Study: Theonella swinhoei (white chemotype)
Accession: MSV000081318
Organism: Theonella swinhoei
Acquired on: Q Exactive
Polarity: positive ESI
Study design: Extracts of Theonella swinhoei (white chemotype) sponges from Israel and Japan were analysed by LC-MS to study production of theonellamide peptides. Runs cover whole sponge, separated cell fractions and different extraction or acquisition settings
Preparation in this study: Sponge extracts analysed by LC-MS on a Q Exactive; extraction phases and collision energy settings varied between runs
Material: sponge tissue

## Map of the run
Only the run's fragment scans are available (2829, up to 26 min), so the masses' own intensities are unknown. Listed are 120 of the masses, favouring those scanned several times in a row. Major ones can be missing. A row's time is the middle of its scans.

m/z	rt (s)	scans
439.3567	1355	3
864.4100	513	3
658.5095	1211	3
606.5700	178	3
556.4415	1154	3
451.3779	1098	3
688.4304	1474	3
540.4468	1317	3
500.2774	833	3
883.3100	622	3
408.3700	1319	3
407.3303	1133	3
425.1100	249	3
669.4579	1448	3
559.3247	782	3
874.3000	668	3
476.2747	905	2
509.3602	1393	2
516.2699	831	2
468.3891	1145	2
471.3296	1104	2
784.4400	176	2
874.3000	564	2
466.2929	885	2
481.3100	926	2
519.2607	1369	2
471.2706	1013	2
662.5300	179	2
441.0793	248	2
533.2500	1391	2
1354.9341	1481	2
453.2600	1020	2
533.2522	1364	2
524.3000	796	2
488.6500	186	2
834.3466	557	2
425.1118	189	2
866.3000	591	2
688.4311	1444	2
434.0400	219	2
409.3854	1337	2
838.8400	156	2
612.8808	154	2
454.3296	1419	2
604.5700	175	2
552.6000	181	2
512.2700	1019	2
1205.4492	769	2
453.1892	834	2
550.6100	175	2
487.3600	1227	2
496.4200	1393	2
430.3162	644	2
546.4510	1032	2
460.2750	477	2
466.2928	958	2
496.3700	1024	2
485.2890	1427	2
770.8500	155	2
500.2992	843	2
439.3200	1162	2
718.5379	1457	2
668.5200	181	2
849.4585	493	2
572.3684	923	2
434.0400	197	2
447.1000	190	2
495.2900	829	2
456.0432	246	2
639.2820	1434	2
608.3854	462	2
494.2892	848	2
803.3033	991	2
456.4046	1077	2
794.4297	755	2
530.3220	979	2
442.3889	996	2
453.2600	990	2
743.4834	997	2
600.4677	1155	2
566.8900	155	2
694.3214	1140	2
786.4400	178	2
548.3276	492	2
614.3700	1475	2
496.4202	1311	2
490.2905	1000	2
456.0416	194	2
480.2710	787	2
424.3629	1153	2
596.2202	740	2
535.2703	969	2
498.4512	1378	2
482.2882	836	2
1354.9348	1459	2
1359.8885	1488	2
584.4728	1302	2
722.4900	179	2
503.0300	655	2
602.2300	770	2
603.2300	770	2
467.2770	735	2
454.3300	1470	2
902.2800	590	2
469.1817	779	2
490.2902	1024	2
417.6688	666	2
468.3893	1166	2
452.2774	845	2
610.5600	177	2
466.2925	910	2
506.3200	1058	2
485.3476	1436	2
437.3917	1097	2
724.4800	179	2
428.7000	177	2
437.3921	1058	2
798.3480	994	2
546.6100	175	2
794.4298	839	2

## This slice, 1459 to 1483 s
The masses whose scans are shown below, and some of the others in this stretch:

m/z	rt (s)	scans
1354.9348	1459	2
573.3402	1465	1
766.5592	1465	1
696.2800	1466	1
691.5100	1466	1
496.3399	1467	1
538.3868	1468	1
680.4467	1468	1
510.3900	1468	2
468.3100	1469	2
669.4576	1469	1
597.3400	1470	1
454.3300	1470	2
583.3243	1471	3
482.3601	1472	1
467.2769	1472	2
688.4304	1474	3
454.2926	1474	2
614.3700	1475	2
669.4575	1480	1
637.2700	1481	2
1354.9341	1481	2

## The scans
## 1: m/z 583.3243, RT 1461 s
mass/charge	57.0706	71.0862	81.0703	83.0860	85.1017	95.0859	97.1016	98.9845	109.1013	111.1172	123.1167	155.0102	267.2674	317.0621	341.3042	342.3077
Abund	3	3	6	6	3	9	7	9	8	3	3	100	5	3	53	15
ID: Small ions: 109.1013 C8H13+, 97.1016 C7H13+, 95.0859 C7H11+, 83.0860 C6H11+, 81.0703 C6H9+.

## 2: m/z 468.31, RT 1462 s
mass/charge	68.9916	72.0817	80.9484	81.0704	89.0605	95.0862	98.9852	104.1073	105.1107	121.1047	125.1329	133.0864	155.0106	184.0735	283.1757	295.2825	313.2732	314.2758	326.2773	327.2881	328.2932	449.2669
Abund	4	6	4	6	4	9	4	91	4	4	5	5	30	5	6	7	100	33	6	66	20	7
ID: Level 3: LPE 17:0 | C22H46NO7P | [M+H]+.

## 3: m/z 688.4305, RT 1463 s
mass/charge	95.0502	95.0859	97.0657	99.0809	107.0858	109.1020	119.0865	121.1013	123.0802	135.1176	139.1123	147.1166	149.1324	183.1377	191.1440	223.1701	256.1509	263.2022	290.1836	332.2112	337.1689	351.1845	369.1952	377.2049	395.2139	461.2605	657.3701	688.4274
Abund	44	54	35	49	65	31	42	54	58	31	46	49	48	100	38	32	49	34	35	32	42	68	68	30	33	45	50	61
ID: Small ions: 149.1324 C11H17+, 121.1013 C9H13+, 107.0858 C8H11+, 99.0809 C6H11O+, 95.0859 C7H11+.

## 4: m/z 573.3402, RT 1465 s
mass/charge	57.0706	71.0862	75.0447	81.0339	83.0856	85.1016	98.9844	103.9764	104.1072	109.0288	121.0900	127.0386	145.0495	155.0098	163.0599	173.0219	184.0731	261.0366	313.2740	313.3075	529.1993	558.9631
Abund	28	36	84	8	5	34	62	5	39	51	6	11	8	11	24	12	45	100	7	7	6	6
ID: Small ions: 109.0288 C6H5O2+, 104.1072 C5H14NO+, 85.1016 C6H13+, 75.0447 C3H7O2+, 71.0862 C5H11+.

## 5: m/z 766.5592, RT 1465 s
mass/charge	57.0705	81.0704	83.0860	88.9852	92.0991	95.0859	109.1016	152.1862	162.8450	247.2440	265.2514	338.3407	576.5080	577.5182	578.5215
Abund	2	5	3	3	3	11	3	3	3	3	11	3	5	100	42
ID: phosphatidylglycerol (or its isomer BMP); PG 34:1; C40H77O10P; [M+NH4]+.

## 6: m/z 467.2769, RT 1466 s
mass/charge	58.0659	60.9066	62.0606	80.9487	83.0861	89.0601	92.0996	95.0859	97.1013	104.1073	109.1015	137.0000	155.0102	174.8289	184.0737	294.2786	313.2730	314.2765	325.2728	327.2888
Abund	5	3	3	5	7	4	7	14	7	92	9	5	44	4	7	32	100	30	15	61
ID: Small ions: 109.1015 C8H13+, 104.1073 C5H14NO+, 97.1013 C7H13+, 95.0859 C7H11+, 83.0861 C6H11+.

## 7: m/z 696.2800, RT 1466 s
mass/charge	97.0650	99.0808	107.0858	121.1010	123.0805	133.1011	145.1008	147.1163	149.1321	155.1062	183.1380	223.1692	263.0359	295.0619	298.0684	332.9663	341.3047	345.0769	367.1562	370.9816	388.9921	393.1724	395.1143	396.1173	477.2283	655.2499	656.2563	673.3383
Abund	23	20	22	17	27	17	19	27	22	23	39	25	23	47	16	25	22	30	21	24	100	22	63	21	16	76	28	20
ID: Small ions: 123.0805 C8H11O+, 121.1010 C9H13+, 107.0858 C8H11+, 99.0808 C6H11O+, 97.0650 C6H9O+.

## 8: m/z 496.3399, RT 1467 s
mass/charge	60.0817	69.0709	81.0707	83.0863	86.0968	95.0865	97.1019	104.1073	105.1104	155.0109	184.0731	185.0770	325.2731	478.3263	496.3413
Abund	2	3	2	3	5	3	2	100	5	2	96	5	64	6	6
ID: Fragments: 184.0731 C5H15NO4P+, 104.1073 C5H14NO+. Level 3: LPC 16:0 | C24H50NO7P | [M+H]+.

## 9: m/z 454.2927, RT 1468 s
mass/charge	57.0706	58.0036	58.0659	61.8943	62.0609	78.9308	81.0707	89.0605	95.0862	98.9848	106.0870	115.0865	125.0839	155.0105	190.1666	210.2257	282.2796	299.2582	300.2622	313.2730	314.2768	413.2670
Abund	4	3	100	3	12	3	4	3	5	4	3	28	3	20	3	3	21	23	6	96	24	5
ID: Lipid: LPE 16:0 (C21H44NO7P, [M+H]+). Branching and the place of the chain on the backbone are not determined.

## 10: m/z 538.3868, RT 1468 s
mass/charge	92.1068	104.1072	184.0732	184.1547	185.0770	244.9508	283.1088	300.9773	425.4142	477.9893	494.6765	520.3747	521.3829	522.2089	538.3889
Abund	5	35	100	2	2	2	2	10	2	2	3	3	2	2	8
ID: lysophosphatidylcholine; LPC 19:0; C27H56NO7P; [M+H]+.

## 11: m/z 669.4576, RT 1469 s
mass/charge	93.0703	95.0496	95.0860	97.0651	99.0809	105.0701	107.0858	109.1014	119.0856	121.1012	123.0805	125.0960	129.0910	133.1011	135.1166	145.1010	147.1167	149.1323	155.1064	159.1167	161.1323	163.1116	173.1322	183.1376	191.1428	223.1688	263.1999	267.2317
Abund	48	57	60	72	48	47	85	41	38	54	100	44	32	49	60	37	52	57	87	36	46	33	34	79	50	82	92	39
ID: Small ions: 135.1166 C10H15+, 123.0805 C8H11O+, 107.0858 C8H11+, 97.0651 C6H9O+, 95.0860 C7H11+.

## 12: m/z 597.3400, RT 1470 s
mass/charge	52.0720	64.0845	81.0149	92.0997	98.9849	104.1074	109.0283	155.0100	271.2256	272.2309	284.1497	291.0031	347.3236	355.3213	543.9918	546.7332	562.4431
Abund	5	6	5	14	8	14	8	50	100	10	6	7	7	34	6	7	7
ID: Small ions: 109.0283 C6H5O2+, 104.1074 C5H14NO+.

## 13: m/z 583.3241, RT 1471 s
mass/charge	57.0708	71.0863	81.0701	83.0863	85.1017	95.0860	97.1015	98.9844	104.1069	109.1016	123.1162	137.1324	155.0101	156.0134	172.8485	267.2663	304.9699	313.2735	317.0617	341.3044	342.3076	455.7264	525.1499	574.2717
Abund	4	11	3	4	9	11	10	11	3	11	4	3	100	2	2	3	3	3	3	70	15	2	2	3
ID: Small ions: 109.1016 C8H13+, 97.1015 C7H13+, 95.0860 C7H11+, 85.1017 C6H13+, 71.0863 C5H11+.

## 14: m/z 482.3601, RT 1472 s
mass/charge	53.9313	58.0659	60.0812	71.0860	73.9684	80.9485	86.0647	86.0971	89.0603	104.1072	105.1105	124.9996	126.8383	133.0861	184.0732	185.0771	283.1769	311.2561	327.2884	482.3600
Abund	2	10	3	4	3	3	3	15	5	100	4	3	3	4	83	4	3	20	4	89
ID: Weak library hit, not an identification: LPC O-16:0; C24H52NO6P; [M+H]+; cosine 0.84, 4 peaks. Small ions: 104.1072 C5H14NO+, 86.0971 C5H12N+, 58.0659 C3H8N+.

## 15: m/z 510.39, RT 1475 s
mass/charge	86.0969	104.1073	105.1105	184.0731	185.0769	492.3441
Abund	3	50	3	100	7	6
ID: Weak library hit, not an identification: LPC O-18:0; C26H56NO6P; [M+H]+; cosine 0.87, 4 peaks. Small ions: 104.1073 C5H14NO+.

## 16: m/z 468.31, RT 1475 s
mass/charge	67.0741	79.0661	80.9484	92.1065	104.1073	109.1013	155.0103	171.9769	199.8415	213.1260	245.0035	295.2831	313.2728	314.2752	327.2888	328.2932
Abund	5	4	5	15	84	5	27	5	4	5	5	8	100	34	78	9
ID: Lipid: LPE 17:0 (C22H46NO7P, [M+H]+).

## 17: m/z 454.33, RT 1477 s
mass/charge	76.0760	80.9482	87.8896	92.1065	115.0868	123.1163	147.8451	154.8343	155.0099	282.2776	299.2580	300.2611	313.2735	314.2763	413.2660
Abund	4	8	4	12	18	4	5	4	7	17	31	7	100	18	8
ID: Small ions: 115.0868 C5H11N2O+.

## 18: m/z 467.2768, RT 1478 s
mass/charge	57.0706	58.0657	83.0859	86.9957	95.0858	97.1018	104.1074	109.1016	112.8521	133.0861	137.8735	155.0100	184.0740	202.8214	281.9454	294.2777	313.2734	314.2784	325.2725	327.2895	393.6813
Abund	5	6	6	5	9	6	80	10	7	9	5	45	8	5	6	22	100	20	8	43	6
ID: Small ions: 133.0861 C6H13O3+, 109.1016 C8H13+, 104.1074 C5H14NO+, 97.1018 C7H13+, 95.0858 C7H11+.

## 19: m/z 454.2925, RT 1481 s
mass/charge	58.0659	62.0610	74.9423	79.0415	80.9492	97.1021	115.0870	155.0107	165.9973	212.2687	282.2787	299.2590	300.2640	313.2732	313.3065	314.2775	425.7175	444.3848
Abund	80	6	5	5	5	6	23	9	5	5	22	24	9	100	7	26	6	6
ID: Lipid: LPE 16:0 (C21H44NO7P, [M+H]+). Branching and the place of the chain on the backbone are not determined.

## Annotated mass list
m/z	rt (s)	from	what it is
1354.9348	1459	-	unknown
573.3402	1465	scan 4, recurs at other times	unknown (perhaps background, or a peak's tail)
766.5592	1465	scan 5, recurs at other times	PG 34:1 or its isomer BMP, C40H77O10P [M+NH4]+ (perhaps background, or a peak's tail)
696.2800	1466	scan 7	unknown
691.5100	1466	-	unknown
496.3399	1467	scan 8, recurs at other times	LPC 16:0, C24H50NO7P [M+H]+ (perhaps background, or a peak's tail)
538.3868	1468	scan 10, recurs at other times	LPC 19:0, C27H56NO7P [M+H]+ (perhaps background, or a peak's tail)
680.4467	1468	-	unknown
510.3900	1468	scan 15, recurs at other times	unknown (perhaps background, or a peak's tail)
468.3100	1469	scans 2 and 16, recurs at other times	LPE 17:0, C22H46NO7P [M+H]+ (perhaps background, or a peak's tail)
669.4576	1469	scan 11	unknown
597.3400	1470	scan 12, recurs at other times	unknown (perhaps background, or a peak's tail)
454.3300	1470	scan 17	unknown
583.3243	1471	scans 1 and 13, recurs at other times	unknown (perhaps background, or a peak's tail)
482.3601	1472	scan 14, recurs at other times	unknown (perhaps background, or a peak's tail)
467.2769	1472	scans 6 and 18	unknown
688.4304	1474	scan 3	unknown
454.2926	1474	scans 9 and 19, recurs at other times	LPE 16:0, C21H44NO7P [M+H]+ (perhaps background, or a peak's tail)
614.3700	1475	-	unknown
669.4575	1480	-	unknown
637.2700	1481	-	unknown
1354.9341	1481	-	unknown